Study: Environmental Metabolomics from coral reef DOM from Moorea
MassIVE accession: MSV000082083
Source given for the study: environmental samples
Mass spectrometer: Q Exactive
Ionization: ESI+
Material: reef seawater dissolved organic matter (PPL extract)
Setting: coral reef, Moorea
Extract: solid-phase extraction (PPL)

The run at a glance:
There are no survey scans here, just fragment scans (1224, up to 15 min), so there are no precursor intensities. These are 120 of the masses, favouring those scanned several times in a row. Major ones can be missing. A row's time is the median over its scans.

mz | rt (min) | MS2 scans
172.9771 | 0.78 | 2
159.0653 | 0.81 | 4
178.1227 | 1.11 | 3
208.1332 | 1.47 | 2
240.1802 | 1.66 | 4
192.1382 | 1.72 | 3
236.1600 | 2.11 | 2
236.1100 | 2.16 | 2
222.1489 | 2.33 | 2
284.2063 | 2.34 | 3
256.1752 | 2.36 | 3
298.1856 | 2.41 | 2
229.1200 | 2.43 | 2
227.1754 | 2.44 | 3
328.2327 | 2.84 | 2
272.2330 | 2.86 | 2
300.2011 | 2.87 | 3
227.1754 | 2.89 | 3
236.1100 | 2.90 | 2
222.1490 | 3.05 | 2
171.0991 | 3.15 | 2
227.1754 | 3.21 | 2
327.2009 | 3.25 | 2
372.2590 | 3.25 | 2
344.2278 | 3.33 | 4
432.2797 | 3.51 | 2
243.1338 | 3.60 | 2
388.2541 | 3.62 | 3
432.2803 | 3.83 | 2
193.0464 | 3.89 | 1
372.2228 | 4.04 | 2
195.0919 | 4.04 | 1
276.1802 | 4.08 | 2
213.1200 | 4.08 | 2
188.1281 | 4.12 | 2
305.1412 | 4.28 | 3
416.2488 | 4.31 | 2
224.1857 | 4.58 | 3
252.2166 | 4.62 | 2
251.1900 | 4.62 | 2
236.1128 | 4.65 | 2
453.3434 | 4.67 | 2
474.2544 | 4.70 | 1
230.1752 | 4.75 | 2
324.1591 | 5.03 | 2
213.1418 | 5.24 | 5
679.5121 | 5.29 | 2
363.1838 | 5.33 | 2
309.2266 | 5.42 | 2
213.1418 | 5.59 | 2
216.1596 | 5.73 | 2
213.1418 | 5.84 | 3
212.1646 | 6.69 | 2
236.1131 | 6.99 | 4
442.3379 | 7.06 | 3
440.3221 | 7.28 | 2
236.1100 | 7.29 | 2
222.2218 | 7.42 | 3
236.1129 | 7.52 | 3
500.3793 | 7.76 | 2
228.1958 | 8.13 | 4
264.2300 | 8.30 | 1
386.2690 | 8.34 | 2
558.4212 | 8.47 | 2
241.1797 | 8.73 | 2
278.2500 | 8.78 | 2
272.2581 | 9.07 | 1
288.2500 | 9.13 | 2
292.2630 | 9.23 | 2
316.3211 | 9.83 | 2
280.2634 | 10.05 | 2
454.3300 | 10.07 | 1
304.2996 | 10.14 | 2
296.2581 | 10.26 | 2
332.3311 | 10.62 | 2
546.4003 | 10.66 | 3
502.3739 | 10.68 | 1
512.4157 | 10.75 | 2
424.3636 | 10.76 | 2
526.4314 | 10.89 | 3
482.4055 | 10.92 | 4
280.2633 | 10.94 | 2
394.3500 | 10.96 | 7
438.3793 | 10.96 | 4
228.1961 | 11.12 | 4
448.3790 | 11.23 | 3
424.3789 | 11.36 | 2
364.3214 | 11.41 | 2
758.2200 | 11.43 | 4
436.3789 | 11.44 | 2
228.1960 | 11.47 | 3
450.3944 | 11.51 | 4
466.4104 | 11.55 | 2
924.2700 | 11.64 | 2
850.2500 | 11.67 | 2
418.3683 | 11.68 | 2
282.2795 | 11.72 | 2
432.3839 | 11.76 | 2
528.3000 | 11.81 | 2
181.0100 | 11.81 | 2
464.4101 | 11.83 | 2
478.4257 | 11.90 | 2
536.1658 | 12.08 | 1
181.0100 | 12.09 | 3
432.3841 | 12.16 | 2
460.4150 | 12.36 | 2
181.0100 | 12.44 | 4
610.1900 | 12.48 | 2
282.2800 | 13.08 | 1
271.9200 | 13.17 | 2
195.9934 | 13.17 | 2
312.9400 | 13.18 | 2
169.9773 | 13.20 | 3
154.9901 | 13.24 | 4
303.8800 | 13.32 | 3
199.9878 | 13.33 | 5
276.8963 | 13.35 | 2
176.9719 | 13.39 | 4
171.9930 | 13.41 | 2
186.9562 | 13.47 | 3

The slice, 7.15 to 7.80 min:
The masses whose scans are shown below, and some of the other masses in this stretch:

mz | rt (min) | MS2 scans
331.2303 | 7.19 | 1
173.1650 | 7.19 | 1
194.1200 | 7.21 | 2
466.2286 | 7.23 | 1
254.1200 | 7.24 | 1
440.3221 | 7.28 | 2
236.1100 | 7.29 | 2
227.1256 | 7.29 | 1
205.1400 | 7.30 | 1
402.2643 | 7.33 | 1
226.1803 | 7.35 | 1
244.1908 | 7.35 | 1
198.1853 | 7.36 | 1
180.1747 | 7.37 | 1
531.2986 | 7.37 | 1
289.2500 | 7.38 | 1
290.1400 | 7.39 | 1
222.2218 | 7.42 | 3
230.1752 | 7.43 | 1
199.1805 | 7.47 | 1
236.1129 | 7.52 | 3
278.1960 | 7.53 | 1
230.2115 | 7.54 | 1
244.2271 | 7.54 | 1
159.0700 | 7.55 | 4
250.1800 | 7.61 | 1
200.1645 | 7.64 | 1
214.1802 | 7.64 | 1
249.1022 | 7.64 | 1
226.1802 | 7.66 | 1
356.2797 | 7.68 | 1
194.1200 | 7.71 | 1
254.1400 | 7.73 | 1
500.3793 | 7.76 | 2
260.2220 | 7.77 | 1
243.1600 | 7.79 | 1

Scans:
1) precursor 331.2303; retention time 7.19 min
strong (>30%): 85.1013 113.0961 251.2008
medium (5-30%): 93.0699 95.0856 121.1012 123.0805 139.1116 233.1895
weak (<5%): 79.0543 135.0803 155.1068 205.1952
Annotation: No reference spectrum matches. Formula candidates: C18H35O3S+ 0.48. Low-mass fragments fit 139.1116 C9H15O+, 123.0805 C8H11O+, 121.1012 C9H13+, 113.0961 C7H13O+, 95.0856 C7H11+, 93.0699 C7H9+, 85.1013 C6H13+.

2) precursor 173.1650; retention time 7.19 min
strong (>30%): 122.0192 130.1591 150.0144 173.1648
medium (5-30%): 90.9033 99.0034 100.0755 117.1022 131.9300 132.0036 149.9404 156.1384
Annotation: [M+H]+ of C9H20N2O; best candidate, uncertain: 1,1-dibutylurea, CCCCN(CCCC)C(N)=O.

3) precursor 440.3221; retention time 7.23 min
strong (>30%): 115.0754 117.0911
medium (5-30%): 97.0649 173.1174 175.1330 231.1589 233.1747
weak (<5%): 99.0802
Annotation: Likely formula C21H42O8 ([M+NH4]+, ion C21H46NO8+). (p = 0.98). Class: Organooxygen compounds.
Candidates for C21H42O8 [M+NH4]+, with the chance of each: CC(O)COC(C)COC(C)COC(C)COC(C)COC(C)COCC1CO1 (in silico): 13% | other: 87%
Peak assignments: 97.0649 = C6H9O+ | 115.0754 = C6H11O2+ | 117.0911 = C6H13O2+ | 173.1174 = C9H17O3+ | 175.1330 = C9H19O3+ | 231.1589 = C12H23O4+ | 233.1747 = C12H25O4+

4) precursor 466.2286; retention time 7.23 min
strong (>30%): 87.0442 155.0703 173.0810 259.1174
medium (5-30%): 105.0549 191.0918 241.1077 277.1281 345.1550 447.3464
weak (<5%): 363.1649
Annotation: [M+NH4]+ of C20H32O11, probably CC(O)CC(=O)OC(C)CC(=O)OC(C)CC(=O)OC(C)CC(=O)OC(C)CC(=O)O. (p = 0.74). Class: Carboxylic acids and derivatives.
Candidates for C20H32O11 [M+NH4]+, with the chance of each: CC(O)CC(=O)OC(C)CC(=O)OC(C)CC(=O)OC(C)CC(=O)OC(C)CC(=O)O: 74% | other: 26%
Peak assignments: 87.0442 = C4H7O2+ | 105.0549 = C4H9O3+ | 155.0703 = C8H11O3+ | 173.0810 = C8H13O4+ | 191.0918 = C8H15O5+ | 241.1077 = C12H17O5+ | 259.1174 = C12H19O6+ | 277.1281 = C12H21O7+ (C8H15NO4 lost) | 345.1550 = C16H25O8+ (C4H11NO3 lost)

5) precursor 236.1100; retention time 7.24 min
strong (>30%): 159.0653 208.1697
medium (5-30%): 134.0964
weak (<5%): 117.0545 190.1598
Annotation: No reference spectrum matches. Formula: undetermined. Low-mass fragments fit 134.0964 C9H12N+.

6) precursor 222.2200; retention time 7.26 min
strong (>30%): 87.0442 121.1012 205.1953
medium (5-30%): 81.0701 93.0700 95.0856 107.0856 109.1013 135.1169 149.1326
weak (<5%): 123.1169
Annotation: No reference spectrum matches. Formula: undetermined. Low-mass fragments fit 149.1326 C11H17+, 135.1169 C10H15+, 121.1012 C9H13+, 109.1013 C8H13+, 107.0856 C8H11+, 95.0856 C7H11+, 93.0700 C7H9+, 81.0701 C6H9+.

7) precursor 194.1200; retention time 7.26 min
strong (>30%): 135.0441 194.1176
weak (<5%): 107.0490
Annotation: Ion formula C11H16NO2+; adduct and structure open. (p = 0.92).
Peak assignments: 107.0490 = C7H7O+ (C4H9NO lost) | 135.0441 = C8H7O2+ (C3H9N lost) | 194.1176 = precursor

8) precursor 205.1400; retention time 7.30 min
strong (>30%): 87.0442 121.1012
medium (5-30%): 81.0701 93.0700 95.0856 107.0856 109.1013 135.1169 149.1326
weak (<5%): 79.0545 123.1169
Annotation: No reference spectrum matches. Formula: undetermined.

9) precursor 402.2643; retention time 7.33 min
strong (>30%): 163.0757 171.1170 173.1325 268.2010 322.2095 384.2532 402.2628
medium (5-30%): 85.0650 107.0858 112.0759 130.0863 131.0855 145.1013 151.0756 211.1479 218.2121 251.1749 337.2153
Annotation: Ion formula C24H36NO4+; adduct and structure open. (p = 0.99).
Candidates for C24H35NO4 [M+H]+, with the chance of each: Aspochalasin D, CC1=CC2C=C(C)C(C)C3C(CC(C)C)N=C(O)C23C(=O)C=CC(O)C(O)CC1: 22% | CCC=CC(=O)NC1CC(C)C(CC=C(C)C=CC2CC(C)=CC(=O)O2)OC1C: 4% | other: 74%
Peak assignments: 85.0650 = C5H9O+ | 107.0858 = C8H11+ | 112.0759 = C6H10NO+ | 130.0863 = C6H12NO2+ | 131.0855 = C10H11+ | 145.1013 = C11H13+ | 151.0756 = C9H11O2+ | 163.0757 = C10H11O2+ | 171.1170 = C13H15+ | 173.1325 = C13H17+ | 211.1479 = C16H19+ (C8H17NO4 lost) | 218.2121 = C12H28NO2+ (C12H8O2 lost) | 337.2153 = C23H29O2+ | 384.2532 = C24H34NO3+ (H2O lost) | 402.2628 = precursor

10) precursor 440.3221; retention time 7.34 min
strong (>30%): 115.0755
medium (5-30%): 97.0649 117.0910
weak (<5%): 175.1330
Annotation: Likely formula C21H42O8 ([M+NH4]+, ion C21H46NO8+). (p = 0.99). Class: Organooxygen compounds.
Candidates for C21H42O8 [M+NH4]+, with the chance of each: CC(O)COC(C)COC(C)COC(C)COC(C)COC(C)COCC1CO1 (in silico): 13% | other: 87%
Peak assignments: 97.0649 = C6H9O+ | 115.0755 = C6H11O2+ | 117.0910 = C6H13O2+ | 175.1330 = C9H19O3+

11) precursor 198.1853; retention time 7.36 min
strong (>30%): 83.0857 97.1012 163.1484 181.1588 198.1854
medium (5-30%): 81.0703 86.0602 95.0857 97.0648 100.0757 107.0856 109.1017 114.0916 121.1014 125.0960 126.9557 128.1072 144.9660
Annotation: Ion formula C12H24NO+; adduct and structure open. (p = 1.00).
Peak assignments: 81.0703 = C6H9+ (C6H15NO lost) | 83.0857 = C6H11+ (C6H13NO lost) | 86.0602 = C4H8NO+ (C8H16 lost) | 95.0857 = C7H11+ (C5H13NO lost) | 97.0648 = C6H9O+ (C6H15N lost) | 97.1012 = C7H13+ (C5H11NO lost) | 100.0757 = C5H10NO+ (C7H14 lost) | 107.0856 = C8H11+ | 109.1017 = C8H13+ (C4H11NO lost) | 114.0916 = C6H12NO+ (C6H12 lost) | 121.1014 = C9H13+ | 125.0960 = C8H13O+ (C4H11N lost) | 128.1072 = C7H14NO+ (C5H10 lost) | 163.1484 = C12H19+ (H2O + NH3 lost) | 181.1588 = C12H21O+ (NH3 lost) | 198.1854 = precursor

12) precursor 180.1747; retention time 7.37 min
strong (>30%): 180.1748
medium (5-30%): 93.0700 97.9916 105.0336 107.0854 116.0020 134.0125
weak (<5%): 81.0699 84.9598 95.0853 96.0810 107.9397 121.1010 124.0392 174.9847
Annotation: Tentative composition C12H22N+. A better scan would help confirm this.

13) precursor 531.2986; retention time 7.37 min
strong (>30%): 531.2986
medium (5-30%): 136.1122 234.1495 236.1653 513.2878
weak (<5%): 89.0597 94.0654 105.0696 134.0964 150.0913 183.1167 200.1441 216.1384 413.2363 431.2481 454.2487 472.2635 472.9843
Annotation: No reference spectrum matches. Formula: undetermined. Neutral losses: H2O to 513.2878. Low-mass fragments fit 150.0913 C9H12NO+, 136.1122 C9H14N+, 134.0964 C9H12N+, 105.0696 C8H9+, 94.0654 C6H8N+, 89.0597 C4H9O2+.

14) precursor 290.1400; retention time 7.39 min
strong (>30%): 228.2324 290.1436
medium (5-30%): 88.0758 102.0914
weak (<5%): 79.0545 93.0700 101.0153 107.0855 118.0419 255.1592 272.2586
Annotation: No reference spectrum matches. Formula: undetermined. Low-mass fragments fit 107.0855 C8H11+, 102.0914 C5H12NO+, 93.0700 C7H9+, 88.0758 C4H10NO+, 79.0545 C6H7+.

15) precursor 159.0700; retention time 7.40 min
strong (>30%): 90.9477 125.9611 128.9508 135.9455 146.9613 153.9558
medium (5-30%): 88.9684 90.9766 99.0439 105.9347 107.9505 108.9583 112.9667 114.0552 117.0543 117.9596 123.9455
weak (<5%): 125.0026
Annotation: Reads as inorganic or metal-containing ion. A better scan would help confirm this. (p = 0.77)

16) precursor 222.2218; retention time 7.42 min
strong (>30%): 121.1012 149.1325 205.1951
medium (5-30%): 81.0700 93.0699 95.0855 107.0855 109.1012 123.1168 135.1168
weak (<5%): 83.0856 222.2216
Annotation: Ion formula C15H28N+; adduct and structure open. (p = 1.00).
Peak assignments: 81.0700 = C6H9+ (C9H19N lost) | 93.0699 = C7H9+ (C8H19N lost) | 95.0855 = C7H11+ (C8H17N lost) | 107.0855 = C8H11+ (C7H17N lost) | 109.1012 = C8H13+ (C7H15N lost) | 121.1012 = C9H13+ (C6H15N lost) | 123.1168 = C9H15+ (C6H13N lost) | 135.1168 = C10H15+ (C5H13N lost) | 149.1325 = C11H17+ (C4H11N lost) | 205.1951 = C15H25+ (NH3 lost) | 222.2216 = precursor

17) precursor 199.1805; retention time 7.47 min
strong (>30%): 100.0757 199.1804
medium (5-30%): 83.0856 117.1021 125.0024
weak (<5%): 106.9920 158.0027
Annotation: Likely formula C11H22N2O ([M+H]+, ion C11H23N2O+). (p = 0.78).
Peak assignments: 83.0856 = C6H11+ (C5H12N2O lost) | 100.0757 = C5H10NO+ (C6H13N lost) | 117.1021 = C5H13N2O+ (C6H10 lost) | 199.1804 = precursor

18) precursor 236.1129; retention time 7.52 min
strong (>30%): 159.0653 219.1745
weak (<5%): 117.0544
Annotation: Tentatively triacetin, CC(=O)OCC(COC(C)=O)OC(C)=O or a related isomer (C9H14O6, [M+NH4]+). (p = 0.64).
Candidates for C9H14O6 [M+NH4]+, with the chance of each: triacetin, CC(=O)OCC(COC(C)=O)OC(C)=O: 49% | other: 51%
Peak assignments: 159.0653 = C7H11O4+ (C2H7NO2 lost)

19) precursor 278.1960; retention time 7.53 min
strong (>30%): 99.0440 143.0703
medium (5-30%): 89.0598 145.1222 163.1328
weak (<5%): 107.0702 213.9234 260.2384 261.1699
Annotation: Likely formula C13H24O5 ([M+NH4]+, ion C13H28NO5+). (p = 0.99).
Candidates for C13H24O5 [M+NH4]+, with the chance of each: 2-(2-butoxyethoxy)ethyl 4-oxopentanoate, CCCCOCCOCCOC(=O)CCC(C)=O: 40% | other: 60%
Peak assignments: 89.0598 = C4H9O2+ (C9H19NO3 lost) | 99.0440 = C5H7O2+ | 107.0702 = C4H11O3+ (C9H17NO2 lost) | 143.0703 = C7H11O3+ | 145.1222 = C8H17O2+ (C5H11NO3 lost) | 163.1328 = C8H19O3+ (C5H9NO2 lost)

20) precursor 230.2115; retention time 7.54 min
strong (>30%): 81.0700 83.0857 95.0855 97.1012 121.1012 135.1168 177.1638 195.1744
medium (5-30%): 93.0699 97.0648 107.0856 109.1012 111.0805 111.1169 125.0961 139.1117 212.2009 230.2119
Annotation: Ion formula C13H28NO2+; adduct and structure open. (p = 0.99). Class: Fatty Acyls.
Peak assignments: 81.0700 = C6H9+ | 83.0857 = C6H11+ (C7H17NO2 lost) | 93.0699 = C7H9+ | 95.0855 = C7H11+ | 97.0648 = C6H9O+ | 97.1012 = C7H13+ (C6H15NO2 lost) | 107.0856 = C8H11+ | 109.1012 = C8H13+ | 111.0805 = C7H11O+ | 111.1169 = C8H15+ (C5H13NO2 lost) | 121.1012 = C9H13+ | 125.0961 = C8H13O+ | 135.1168 = C10H15+ | 177.1638 = C13H21+ (2 H2O + NH3 lost) | 195.1744 = C13H23O+ (H2O + NH3 lost) | 212.2009 = C13H26NO+ (H2O lost) | 230.2119 = precursor

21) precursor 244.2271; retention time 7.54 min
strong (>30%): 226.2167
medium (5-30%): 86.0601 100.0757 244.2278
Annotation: Likely formula C14H29NO2 ([M+H]+, ion C14H30NO2+). (p = 0.95).
Peak assignments: 86.0601 = C4H8NO+ (C10H22O lost) | 100.0757 = C5H10NO+ (C9H20O lost) | 226.2167 = C14H28NO+ (H2O lost) | 244.2278 = precursor

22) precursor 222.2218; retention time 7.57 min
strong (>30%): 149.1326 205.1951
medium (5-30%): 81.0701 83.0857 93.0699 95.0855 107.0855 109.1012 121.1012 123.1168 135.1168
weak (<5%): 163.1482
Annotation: Ion formula C15H28N+; adduct and structure open. (p = 1.00).
Peak assignments: 81.0701 = C6H9+ (C9H19N lost) | 83.0857 = C6H11+ (C9H17N lost) | 93.0699 = C7H9+ (C8H19N lost) | 95.0855 = C7H11+ (C8H17N lost) | 107.0855 = C8H11+ (C7H17N lost) | 109.1012 = C8H13+ (C7H15N lost) | 121.1012 = C9H13+ (C6H15N lost) | 123.1168 = C9H15+ (C6H13N lost) | 135.1168 = C10H15+ (C5H13N lost) | 149.1326 = C11H17+ (C4H11N lost) | 205.1951 = C15H25+ (NH3 lost)

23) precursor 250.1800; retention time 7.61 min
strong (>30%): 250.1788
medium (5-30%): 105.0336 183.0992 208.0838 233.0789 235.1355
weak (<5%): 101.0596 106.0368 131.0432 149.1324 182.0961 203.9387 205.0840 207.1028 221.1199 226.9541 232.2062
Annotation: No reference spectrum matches. Formula: undetermined. Low-mass fragments fit 149.1324 C11H17+, 101.0596 C5H9O2+.

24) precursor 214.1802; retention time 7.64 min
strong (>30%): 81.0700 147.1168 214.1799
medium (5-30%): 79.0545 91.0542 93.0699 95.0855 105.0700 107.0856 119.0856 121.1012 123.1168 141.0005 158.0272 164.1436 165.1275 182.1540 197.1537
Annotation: Ion formula C12H24NO2+; adduct and structure open. (p = 1.00).
Peak assignments: 79.0545 = C6H7+ | 81.0700 = C6H9+ (C6H15NO2 lost) | 91.0542 = C7H7+ | 93.0699 = C7H9+ | 95.0855 = C7H11+ (C5H13NO2 lost) | 105.0700 = C8H9+ | 107.0856 = C8H11+ | 119.0856 = C9H11+ | 121.1012 = C9H13+ | 123.1168 = C9H15+ (C3H9NO2 lost) | 147.1168 = C11H15+ | 164.1436 = C11H18N+ | 165.1275 = C11H17O+ | 182.1540 = C11H20NO+ (CH4O lost) | 197.1537 = C12H21O2+ (NH3 lost) | 214.1799 = precursor

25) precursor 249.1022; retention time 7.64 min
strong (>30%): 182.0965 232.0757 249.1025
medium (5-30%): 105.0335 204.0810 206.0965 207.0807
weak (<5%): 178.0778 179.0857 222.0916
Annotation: [M+H]+ of C16H12N2O; best candidate, uncertain: 2-cyano-3,3-diphenylprop-2-enamide, N#CC(C(N)=O)=C(c1ccccc1)c1ccccc1. (p = 0.52).
Candidates for C16H12N2O [M+H]+, with the chance of each: 2-cyano-3,3-diphenylprop-2-enamide, N#CC(C(N)=O)=C(c1ccccc1)c1ccccc1: 52% | 5-imino-3,4-diphenylpyrrol-2-one, N=C1NC(=O)C(c2ccccc2)=C1c1ccccc1: 3% | other: 45%
Peak assignments: 105.0335 = C7H5O+ (C9H8N2 lost) | 179.0857 = C14H11+ (C2H2N2O lost) | 182.0965 = C13H12N+ (C3HNO lost) | 204.0810 = C15H10N+ (CH3NO lost) | 206.0965 = C15H12N+ (HNCO lost) | 207.0807 = C15H11O+ (CH2N2 lost) | 232.0757 = C16H10NO+ (NH3 lost) | 249.1025 = precursor

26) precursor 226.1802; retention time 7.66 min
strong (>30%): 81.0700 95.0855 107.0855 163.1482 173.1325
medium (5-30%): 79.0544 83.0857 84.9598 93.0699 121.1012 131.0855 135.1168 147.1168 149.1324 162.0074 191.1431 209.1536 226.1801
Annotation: Ion formula C13H24NO2+; adduct and structure open. (p = 0.94).
Peak assignments: 79.0544 = C6H7+ (C7H17NO2 lost) | 81.0700 = C6H9+ (C7H15NO2 lost) | 83.0857 = C6H11+ (C7H13NO2 lost) | 93.0699 = C7H9+ (C6H15NO2 lost) | 95.0855 = C7H11+ (C6H13NO2 lost) | 107.0855 = C8H11+ (C5H13NO2 lost) | 121.1012 = C9H13+ (C4H11NO2 lost) | 131.0855 = C10H11+ | 135.1168 = C10H15+ (C3H9NO2 lost) | 147.1168 = C11H15+ | 149.1324 = C11H17+ (C2H7NO2 lost) | 163.1482 = C12H19+ (CH5NO2 lost) | 173.1325 = C13H17+ (2 H2O + NH3 lost) | 191.1431 = C13H19O+ (H2O + NH3 lost) | 209.1536 = C13H21O2+ (NH3 lost) | 226.1801 = precursor

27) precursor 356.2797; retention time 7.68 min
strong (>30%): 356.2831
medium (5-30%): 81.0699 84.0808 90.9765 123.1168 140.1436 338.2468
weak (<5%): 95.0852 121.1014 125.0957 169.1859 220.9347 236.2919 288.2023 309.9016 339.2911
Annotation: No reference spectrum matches. Formula candidates: C20H38NO4+ 0.78. Under C20H38NO4+: fragments: 140.1436 C9H18N+, 125.0957 C8H13O+, 123.1168 C9H15+, 121.1014 C9H13+, 95.0852 C7H11+, 84.0808 C5H10N+, 81.0699 C6H9+.

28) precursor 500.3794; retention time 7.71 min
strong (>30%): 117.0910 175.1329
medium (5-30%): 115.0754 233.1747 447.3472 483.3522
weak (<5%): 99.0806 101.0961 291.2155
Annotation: [M+NH4]+ of C24H50O9, probably PPG (8), CC(O)COC(C)COC(C)COC(C)COC(C)COC(C)COC(C)COC(C)CO. (p = 0.77). Class: Organooxygen compounds.
Candidates for C24H50O9 [M+NH4]+, with the chance of each: PPG (8), CC(O)COC(C)COC(C)COC(C)COC(C)COC(C)COC(C)COC(C)CO: 77% | OCCCOCCCOCCCOCCCOCCCOCCCOCCCOCCCO: 5% | CC(O)COC(C)COC(C)COC(C)COCC(C)OCC(C)OCC(C)OCC(C)O: 4% | other: 14%
Peak assignments: 99.0806 = C6H11O+ | 115.0754 = C6H11O2+ | 117.0910 = C6H13O2+ | 175.1329 = C9H19O3+ | 233.1747 = C12H25O4+ | 483.3522 = C24H51O9+ (NH3 lost)

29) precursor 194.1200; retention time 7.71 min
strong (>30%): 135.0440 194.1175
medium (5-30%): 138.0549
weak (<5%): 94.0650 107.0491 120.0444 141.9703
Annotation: Likely formula C11H15NO2 ([M+H]+, ion C11H16NO2+). (p = 0.86).
Candidates for C11H15NO2 [M+H]+, with the chance of each: Isobutamben, CC(C)COC(=O)c1ccc(N)cc1: 10% | other: 90%
Peak assignments: 94.0650 = C6H8N+ (C5H8O2 lost) | 107.0491 = C7H7O+ (C4H9NO lost) | 135.0440 = C8H7O2+ (C3H9N lost) | 138.0549 = C7H8NO2+ (C4H8 lost) | 194.1175 = precursor

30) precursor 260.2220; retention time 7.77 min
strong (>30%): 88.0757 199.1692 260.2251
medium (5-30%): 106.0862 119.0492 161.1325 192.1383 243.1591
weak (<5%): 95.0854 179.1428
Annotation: Likely formula C14H29NO3 ([M+H]+, ion C14H30NO3+). (p = 0.93). Class: Fatty Acyls.
Candidates for C14H29NO3 [M+H]+, with the chance of each: N,N-bis(2-hydroxyethyl)decanamide, CCCCCCCCCC(=O)N(CCO)CCO: 37% | 2-(2-hydroxyethylamino)ethyl decanoate, CCCCCCCCCC(=O)OCCNCCO: 8% | other: 55%
Peak assignments: 88.0757 = C4H10NO+ (C10H20O2 lost) | 95.0854 = C7H11+ | 106.0862 = C4H12NO2+ (C10H18O lost) | 161.1325 = C12H17+ | 179.1428 = C12H19O+ | 199.1692 = C12H23O2+ (C2H7NO lost) | 260.2251 = precursor

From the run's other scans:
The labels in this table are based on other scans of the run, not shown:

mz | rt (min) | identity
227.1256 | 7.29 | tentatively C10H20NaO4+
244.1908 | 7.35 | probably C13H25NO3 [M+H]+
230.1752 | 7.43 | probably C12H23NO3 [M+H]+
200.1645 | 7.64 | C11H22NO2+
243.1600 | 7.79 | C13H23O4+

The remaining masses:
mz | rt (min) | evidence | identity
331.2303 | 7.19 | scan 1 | unknown
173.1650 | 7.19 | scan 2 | tentatively 1,1-dibutylurea, C9H20N2O [M+H]+
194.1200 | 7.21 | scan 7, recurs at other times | C11H16NO2+ (perhaps background, or a peak's tail)
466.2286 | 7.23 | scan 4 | likely CC(O)CC(=O)OC(C)CC(=O)OC(C)CC(=O)OC(C)CC(=O)OC(C)CC(=O)O, C20H32O11 [M+NH4]+
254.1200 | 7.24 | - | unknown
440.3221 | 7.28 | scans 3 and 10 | probably C21H42O8 [M+NH4]+
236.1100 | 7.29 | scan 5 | unknown
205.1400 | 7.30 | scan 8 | unknown
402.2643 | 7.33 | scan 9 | C24H36NO4+
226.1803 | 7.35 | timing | probably [M+H-H2O]+ of the molecule that gives 244.1908 (C13H25NO3)
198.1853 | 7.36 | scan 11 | C12H24NO+
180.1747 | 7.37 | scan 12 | tentatively C12H22N+
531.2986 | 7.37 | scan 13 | unknown
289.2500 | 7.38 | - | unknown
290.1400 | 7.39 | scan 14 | unknown
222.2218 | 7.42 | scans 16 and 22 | C15H28N+
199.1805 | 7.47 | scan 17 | probably C11H22N2O [M+H]+
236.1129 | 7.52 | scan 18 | tentatively triacetin or an isomer, C9H14O6 [M+NH4]+
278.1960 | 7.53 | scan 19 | probably C13H24O5 [M+NH4]+
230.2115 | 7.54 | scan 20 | C13H28NO2+
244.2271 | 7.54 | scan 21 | probably C14H29NO2 [M+H]+
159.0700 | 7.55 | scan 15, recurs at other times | probably an inorganic or metal-containing ion (perhaps background, or a peak's tail)
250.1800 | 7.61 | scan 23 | unknown
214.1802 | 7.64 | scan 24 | C12H24NO2+
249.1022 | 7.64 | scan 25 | tentatively 2-cyano-3,3-diphenylprop-2-enamide, C16H12N2O [M+H]+
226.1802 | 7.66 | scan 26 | C13H24NO2+
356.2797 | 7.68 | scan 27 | unknown
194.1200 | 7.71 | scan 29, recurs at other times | probably C11H15NO2 [M+H]+ (perhaps background, or a peak's tail)
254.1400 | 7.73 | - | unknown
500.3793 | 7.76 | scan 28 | likely PPG (8), C24H50O9 [M+NH4]+, usually a lab contaminant
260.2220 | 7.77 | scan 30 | probably C14H29NO3 [M+H]+

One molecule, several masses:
- At 7.35 min, 2 masses probably come from one molecule, C13H25NO3: 244.1908 [M+H]+ and 226.1803 [M+H-H2O]+.